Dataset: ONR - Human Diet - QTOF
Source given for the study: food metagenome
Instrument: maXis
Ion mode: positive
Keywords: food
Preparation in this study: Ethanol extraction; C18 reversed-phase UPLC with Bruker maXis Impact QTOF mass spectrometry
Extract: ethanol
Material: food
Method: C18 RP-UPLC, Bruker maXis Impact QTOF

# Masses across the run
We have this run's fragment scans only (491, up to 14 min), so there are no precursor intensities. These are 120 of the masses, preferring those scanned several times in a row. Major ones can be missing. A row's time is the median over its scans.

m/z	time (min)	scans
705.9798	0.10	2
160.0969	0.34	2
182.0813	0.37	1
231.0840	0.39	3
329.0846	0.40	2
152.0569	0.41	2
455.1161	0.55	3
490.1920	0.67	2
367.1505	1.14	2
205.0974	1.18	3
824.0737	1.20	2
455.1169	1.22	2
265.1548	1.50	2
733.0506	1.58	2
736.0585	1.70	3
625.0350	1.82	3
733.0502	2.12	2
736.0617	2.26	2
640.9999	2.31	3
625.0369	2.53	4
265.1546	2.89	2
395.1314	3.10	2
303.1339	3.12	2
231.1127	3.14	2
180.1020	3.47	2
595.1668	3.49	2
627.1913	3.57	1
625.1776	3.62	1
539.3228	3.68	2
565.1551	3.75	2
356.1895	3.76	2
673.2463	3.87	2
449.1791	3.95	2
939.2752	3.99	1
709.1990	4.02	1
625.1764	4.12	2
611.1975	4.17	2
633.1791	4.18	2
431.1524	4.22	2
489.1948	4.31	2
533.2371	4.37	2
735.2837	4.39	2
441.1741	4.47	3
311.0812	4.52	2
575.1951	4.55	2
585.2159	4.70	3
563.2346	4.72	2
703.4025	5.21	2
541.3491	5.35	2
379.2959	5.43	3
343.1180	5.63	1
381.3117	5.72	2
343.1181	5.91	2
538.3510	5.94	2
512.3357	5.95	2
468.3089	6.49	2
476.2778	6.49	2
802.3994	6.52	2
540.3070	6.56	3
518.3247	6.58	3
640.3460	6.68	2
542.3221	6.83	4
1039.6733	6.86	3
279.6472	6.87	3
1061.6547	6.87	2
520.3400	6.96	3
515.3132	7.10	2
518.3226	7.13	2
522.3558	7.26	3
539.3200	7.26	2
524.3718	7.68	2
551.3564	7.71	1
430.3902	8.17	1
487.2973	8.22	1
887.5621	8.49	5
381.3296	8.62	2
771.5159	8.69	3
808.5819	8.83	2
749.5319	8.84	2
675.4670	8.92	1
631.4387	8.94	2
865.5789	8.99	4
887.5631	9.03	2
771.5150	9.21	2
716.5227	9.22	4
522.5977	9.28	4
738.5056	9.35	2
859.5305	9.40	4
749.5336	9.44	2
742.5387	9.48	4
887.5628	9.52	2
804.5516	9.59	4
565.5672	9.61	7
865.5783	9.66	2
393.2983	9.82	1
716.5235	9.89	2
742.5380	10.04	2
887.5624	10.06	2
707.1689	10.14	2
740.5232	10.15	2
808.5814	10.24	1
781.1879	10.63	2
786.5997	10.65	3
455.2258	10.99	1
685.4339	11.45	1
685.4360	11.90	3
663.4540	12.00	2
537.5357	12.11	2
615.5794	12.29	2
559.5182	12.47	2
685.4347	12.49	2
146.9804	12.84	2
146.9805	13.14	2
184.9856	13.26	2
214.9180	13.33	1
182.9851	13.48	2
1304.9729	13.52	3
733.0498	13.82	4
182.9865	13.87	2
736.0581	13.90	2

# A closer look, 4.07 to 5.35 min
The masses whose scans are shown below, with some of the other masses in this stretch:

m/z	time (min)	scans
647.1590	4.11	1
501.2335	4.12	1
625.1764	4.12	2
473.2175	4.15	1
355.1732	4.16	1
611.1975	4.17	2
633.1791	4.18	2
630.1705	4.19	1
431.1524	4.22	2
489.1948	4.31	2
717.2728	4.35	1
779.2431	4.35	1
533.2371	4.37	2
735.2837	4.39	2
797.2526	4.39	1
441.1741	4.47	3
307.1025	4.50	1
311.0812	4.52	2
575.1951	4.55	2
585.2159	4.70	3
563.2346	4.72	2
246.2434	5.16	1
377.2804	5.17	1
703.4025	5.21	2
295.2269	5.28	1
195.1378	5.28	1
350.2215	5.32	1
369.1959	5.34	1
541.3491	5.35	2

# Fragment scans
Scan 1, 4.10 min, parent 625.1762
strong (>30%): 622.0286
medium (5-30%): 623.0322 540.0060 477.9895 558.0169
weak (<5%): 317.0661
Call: Ion formula C28H33O16+; adduct and structure open. Much of the strong signal is not assigned to this ion.

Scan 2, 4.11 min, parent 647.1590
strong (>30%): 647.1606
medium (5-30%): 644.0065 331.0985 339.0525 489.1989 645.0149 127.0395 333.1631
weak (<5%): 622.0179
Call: Ion formula C28H32NaO16+; adduct and structure open.

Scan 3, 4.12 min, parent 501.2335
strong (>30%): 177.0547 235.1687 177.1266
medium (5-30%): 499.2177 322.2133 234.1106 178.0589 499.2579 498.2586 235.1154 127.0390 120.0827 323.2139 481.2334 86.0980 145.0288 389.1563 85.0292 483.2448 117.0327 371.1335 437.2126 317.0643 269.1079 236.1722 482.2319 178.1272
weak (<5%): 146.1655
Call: Tentative composition C24H37O11+.

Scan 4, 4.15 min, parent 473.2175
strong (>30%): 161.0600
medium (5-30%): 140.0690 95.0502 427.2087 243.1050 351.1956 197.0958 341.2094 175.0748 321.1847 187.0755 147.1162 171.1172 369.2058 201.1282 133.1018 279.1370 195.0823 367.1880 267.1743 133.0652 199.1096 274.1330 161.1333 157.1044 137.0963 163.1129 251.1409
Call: Ion C26H33O8+, likely [M+H]+ of C26H32O8; structure open. Estimated probability 0.80.
Structure candidates for C26H32O8 [M+H]+, most likely first:
  CC1(C)OC2CC(=O)OCC23C1CC(O)C1(C)C3CCC2(C)C(c3ccoc3)OC(=O)C3OC321: 0.40
  none of these: 0.60
Peaks:
  95.0502: C6H7O+
  133.0652: C9H9O+
  133.1018: C10H13+
  137.0963: C9H13O+
  147.1162: C11H15+
  161.0600: C10H9O2+
  161.1333: C12H17+
  163.1129: C11H15O+
  171.1172: C13H15+
  175.0748: C11H11O2+
  187.0755: C12H11O2+
  197.0958: C14H13O+
  201.1282: C14H17O+
  267.1743: C19H23O+
  321.1847: C22H25O2+ loss of C4H8O6
  351.1956: C23H27O3+ loss of C3H6O5
  369.2058: C23H29O4+ loss of C3H4O4

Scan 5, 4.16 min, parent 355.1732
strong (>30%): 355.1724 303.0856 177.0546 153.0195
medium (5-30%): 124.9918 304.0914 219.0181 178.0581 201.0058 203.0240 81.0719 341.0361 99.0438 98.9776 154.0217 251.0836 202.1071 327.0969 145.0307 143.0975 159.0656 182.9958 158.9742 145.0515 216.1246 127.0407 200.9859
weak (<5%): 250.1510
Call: Low-mass fragments fit 159.0656 C7H11O4+, 145.0515 C7H5N4+.

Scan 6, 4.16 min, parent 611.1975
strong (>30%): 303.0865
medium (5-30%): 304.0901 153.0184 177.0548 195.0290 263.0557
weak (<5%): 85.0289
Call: Tentatively Hesperidin, COc1ccc(C2CC(=O)c3c(O)cc(OC4OC(COC5OC(C)C(O)C(O)C5O)C(O)C(O)C4O)cc3O2)cc1O or a related isomer (C28H34O15, [M+H]+). Estimated probability 0.52. Class: Flavonoids.
Peaks:
  85.0289: C4H5O2+
  153.0184: C7H5O4+
  177.0548: C10H9O3+
  195.0290: C9H7O5+
  263.0557: C13H11O6+
  303.0865: C16H15O6+

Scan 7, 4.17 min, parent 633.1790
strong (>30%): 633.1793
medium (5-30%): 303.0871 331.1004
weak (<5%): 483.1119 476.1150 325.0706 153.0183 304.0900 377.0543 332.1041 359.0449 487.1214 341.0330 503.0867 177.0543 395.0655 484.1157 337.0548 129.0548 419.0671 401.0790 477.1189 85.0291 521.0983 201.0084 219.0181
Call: Comes out with scan 6, and the two masses fit one molecule, C28H34O15, as [M+H]+ there and [M+Na]+ here. Without that clue: Likely Neohesperidin, COc1ccc(C2CC(=O)c3c(O)cc(OC4OC(CO)C(O)C(O)C4OC4OC(C)C(O)C(O)C4O)cc3O2)cc1O or a close isomer (C28H34O15, [M+Na]+). Estimated probability 0.88. Class: Flavonoids.
Structure candidates for C28H34O15 [M+Na]+, most likely first:
  Neohesperidin, COc1ccc(C2CC(=O)c3c(O)cc(OC4OC(CO)C(O)C(O)C4OC4OC(C)C(O)C(O)C4O)cc3O2)cc1O: 0.10
  Hesperidin, COc1ccc(C2CC(=O)c3c(O)cc(OC4OC(COC5OC(C)C(O)C(O)C5O)C(O)C(O)C4O)cc3O2)cc1O: 0.06
  COc1cc(C2CC(=O)c3c(O)cc(OC4OC(CO)C(O)C(O)C4OC4OC(C)C(O)C(O)C4O)cc3O2)ccc1O: 0.06
  COc1ccc(C=CC(=O)c2c(O)cc(OC3OC(CO)C(O)C(O)C3OC3OC(C)C(O)C(O)C3O)cc2O)cc1O: 0.06
  Clematin, COc1cc(C2CC(=O)c3c(O)cc(OC4OC(COC5OC(C)C(O)C(O)C5O)C(O)C(O)C4O)cc3O2)ccc1O: 0.04
  none of these: 0.68
Peaks:
  85.0291: C4H5O2+
  129.0548: C6H9O3+
  153.0183: C7H5O4+
  177.0543: C10H9O3+
  303.0871: C16H15O6+
  325.0706: C18H13O6+
  331.1004: C12H20NaO9+
  341.0330: C8H14NaO13+
  359.0449: C8H16NaO14+
  476.1150: C17H25NaO14+•
  483.1119: C19H24NaO13+ loss of C9H10O2
  487.1214: C22H24NaO11+ loss of C6H10O4
  633.1793: C28H34NaO15+ (precursor)

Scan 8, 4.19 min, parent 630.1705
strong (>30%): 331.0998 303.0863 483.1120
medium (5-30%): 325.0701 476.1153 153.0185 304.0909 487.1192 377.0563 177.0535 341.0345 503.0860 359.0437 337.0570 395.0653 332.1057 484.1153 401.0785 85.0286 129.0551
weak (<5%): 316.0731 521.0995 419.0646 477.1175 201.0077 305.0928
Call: Low-mass fragments fit 129.0551 C6H9O3+, 85.0286 C4H5O2+.

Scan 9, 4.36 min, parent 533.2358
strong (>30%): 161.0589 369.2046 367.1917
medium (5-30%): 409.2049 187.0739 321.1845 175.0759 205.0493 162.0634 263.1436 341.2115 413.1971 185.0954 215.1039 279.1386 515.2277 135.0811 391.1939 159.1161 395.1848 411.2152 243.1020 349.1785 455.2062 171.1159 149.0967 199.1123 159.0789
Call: Tentative composition C28H37O10+. This scan alone may not settle the call.

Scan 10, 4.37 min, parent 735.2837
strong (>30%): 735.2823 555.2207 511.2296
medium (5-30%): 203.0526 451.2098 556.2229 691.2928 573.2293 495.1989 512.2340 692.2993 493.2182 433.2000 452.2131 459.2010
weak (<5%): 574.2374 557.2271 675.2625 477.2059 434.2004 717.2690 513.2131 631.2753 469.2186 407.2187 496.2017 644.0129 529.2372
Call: Tentatively Nomilinic acid glycoside, CC(=O)OC(CC(=O)O)C1(C)C(C(C)(C)O)CC(=O)C2(C)C1CCC(C)(C(OC1OC(CO)C(O)C(O)C1O)c1ccoc1)C21OC1C(=O)O or a related isomer (C34H48O16, [M+Na]+). Estimated probability 0.52.
Structure candidates for C34H48O16 [M+Na]+, most likely first:
  Nomilinic acid glycoside, CC(=O)OC(CC(=O)O)C1(C)C(C(C)(C)O)CC(=O)C2(C)C1CCC(C)(C(OC1OC(CO)C(O)C(O)C1O)c1ccoc1)C21OC1C(=O)O: 0.15
  none of these: 0.85
Peaks:
  203.0526: C6H12NaO6+
  407.2187: C24H32NaO4+
  433.2000: C25H30NaO5+
  451.2098: C25H32NaO6+
  495.1989: C26H32NaO8+
  511.2296: C27H36NaO8+
  513.2131: C28H33O9+
  555.2207: C28H36NaO10+ loss of C6H12O6
  675.2625: C32H44NaO14+ loss of C2H4O2
  691.2928: C33H48NaO14+ loss of CO2
  735.2823: C34H48NaO16+ (precursor)

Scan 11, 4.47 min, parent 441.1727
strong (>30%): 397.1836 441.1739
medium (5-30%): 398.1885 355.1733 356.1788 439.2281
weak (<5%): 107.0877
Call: Ion C19H30NaO10+, likely [M+Na]+ of C19H30O10; structure open. Estimated probability 0.90.
Peaks:
  355.1733: C16H28NaO7+ loss of C3H2O3
  397.1836: C18H30NaO8+ loss of CO2
  441.1739: C19H30NaO10+ (precursor)

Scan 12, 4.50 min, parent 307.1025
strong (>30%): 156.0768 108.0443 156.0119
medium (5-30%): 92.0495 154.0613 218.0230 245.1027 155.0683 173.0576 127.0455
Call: Low-mass fragments fit 156.0768 C6H10N3O2+, 154.0613 C6H8N3O2+, 92.0495 C6H6N+.

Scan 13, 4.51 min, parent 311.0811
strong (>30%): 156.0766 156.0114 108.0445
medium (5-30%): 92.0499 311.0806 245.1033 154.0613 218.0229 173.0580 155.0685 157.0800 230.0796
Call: Likely Sulfadimethoxine, COc1cc(NS(=O)(=O)c2ccc(N)cc2)nc(OC)n1 (C12H14N4O4S, [M+H]+). Estimated probability 0.79. Class: Benzene and substituted derivatives.
Structure candidates for C12H14N4O4S [M+H]+, most likely first:
  Sulfadimethoxine, COc1cc(NS(=O)(=O)c2ccc(N)cc2)nc(OC)n1: 0.79
  sulphamoprine, COc1cc(OC)nc(NS(=O)(=O)c2ccc(N)cc2)n1: 0.09
  Sulfadoxine, COc1ncnc(NS(=O)(=O)c2ccc(N)cc2)c1OC: 0.05
  none of these: 0.07
Peaks:
  92.0499: C6H6N+ from *c1ccc(N)cc1
  108.0445: C6H6NO+
  154.0613: C6H8N3O2+ from *Nc1cc(OC)nc(OC)n1
  156.0114: C6H6NO2S+ from *S(=O)(=O)c1ccc(N)cc1
  156.0766: C6H10N3O2+ from *Nc1cc(OC)nc(OC)n1
  218.0229: C6H8N3O4S+ from *S(=O)(=O)Nc1cc(OC)nc(OC)n1
  245.1033: C12H13N4O2+ loss of H2O2S
  311.0806: C12H15N4O4S+ (precursor)

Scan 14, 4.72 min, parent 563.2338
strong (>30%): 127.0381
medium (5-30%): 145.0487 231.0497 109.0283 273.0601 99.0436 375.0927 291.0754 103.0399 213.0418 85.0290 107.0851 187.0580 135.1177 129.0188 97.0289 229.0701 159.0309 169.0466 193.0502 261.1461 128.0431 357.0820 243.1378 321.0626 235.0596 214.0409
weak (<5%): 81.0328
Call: Ion C25H39O14+, likely [M+H]+ of C25H38O14; structure open.

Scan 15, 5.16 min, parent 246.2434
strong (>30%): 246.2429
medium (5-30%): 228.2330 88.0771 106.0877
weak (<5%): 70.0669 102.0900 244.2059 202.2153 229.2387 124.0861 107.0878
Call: Ion formula C14H32NO2+; adduct and structure open. This scan alone may not settle the call.

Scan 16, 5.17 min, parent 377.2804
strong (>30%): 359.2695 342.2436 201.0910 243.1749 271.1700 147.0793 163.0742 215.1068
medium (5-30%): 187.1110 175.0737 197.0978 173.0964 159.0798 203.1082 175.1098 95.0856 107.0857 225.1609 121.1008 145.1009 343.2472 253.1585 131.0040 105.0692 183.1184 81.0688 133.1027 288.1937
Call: Ion C22H37N2O3+, likely [M+H]+ of C22H36N2O3; structure open. Estimated probability 0.71.
Peaks:
  95.0856: C7H11+
  105.0692: C8H9+
  107.0857: C8H11+
  121.1008: C9H13+
  145.1009: C11H13+
  159.0798: C11H11O+
  173.0964: C12H13O+
  201.0910: C13H13O2+
  225.1609: C12H21N2O2+ loss of C10H16O
  243.1749: C17H23O+ loss of C5H14N2O2
  342.2436: C22H32NO2+ loss of H2O + NH3
  359.2695: C22H35N2O2+ loss of H2O

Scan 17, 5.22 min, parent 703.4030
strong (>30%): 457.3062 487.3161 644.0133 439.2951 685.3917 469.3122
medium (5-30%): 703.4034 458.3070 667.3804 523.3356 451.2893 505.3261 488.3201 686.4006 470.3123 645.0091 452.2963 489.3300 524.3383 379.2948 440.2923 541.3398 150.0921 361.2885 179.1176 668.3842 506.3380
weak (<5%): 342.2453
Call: Precursor loses H2O to 685.3917. Low-mass fragments fit 150.0921 C9H12NO+.

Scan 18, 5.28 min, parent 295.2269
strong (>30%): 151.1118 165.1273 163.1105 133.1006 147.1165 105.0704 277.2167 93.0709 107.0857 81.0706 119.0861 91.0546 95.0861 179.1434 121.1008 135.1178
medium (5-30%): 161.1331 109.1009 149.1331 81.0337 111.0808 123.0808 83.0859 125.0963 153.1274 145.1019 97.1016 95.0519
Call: Tentatively the lipid FA 18:3;O (C18H30O3, [M+H]+). Estimated probability 0.69.
Peaks:
  81.0337: C5H5O+
  81.0706: C6H9+
  83.0859: C6H11+
  91.0546: C7H7+
  93.0709: C7H9+
  95.0861: C7H11+
  97.1016: C7H13+ loss of C11H18O3
  105.0704: C8H9+ loss of C10H22O3
  107.0857: C8H11+ loss of C10H20O3
  109.1009: C8H13+ loss of C10H18O3
  111.0808: C7H11O+ loss of C11H20O2
  119.0861: C9H11+ loss of C9H20O3
  121.1008: C9H13+ loss of C9H18O3
  123.0808: C8H11O+ loss of C10H20O2
  125.0963: C8H13O+ loss of C10H18O2
  133.1006: C10H13+ loss of C8H18O3
  135.1178: C10H15+ loss of C8H16O3
  145.1019: C11H13+
  147.1165: C11H15+ loss of C7H16O3
  149.1331: C11H17+ loss of C7H14O3
  151.1118: C10H15O+ loss of C8H16O2
  153.1274: C10H17O+ loss of C8H14O2
  161.1331: C12H17+ loss of C6H14O3
  165.1273: C11H17O+ loss of C7H14O2
  179.1434: C12H19O+ loss of C6H12O2
  277.2167: C18H29O2+ loss of H2O

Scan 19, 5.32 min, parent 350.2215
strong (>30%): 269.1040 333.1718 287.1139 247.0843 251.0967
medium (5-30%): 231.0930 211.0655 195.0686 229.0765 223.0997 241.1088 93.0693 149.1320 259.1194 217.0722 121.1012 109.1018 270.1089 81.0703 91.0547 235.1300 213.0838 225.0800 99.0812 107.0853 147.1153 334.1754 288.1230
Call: Low-mass fragments fit 121.1012 C9H13+, 109.1018 C8H13+, 107.0853 C8H11+, 99.0812 C6H11O+, 91.0547 C7H7+, 81.0703 C6H9+.

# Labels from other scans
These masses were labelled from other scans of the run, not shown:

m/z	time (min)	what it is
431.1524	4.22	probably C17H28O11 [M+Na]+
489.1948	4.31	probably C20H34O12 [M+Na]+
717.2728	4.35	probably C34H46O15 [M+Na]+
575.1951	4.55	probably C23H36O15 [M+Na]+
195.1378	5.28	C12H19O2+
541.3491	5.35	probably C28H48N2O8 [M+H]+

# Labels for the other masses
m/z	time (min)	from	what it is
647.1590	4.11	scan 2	probably C28H32NaO16+
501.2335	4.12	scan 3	tentatively C24H37O11+
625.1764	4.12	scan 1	probably C28H33O16+ (the spectrum may be mixed)
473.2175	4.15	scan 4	probably C26H32O8 [M+H]+
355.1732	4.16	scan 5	unknown
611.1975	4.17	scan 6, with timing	tentatively Hesperidin or an isomer, C28H34O15 [M+H]+, though it may just be [M+H]+ of the molecule that gives 633.1791 (likely Neohesperidin or an isomer)
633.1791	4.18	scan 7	likely Neohesperidin or an isomer, C28H34O15 [M+Na]+
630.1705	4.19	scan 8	unknown
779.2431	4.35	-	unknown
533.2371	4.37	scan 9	tentatively C28H37O10+
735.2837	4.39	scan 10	tentatively Nomilinic acid glycoside or an isomer, C34H48O16 [M+Na]+
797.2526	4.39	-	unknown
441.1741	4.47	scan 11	probably C19H30O10 [M+Na]+
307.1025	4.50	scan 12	unknown
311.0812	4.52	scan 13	likely Sulfadimethoxine, C12H14N4O4S [M+H]+, often an added standard
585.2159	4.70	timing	probably [M+Na]+ of the molecule that gives 563.2346 (C25H38O14)
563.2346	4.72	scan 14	probably C25H38O14 [M+H]+
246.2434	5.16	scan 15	probably C14H32NO2+
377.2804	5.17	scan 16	probably C22H36N2O3 [M+H]+
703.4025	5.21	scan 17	unknown
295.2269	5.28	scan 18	tentatively FA 18:3;O, C18H30O3 [M+H]+
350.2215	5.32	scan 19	unknown
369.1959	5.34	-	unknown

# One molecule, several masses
- At 4.72 min, 2 masses probably come from one molecule, C25H38O14: 563.2346 [M+H]+ and 585.2159 [M+Na]+.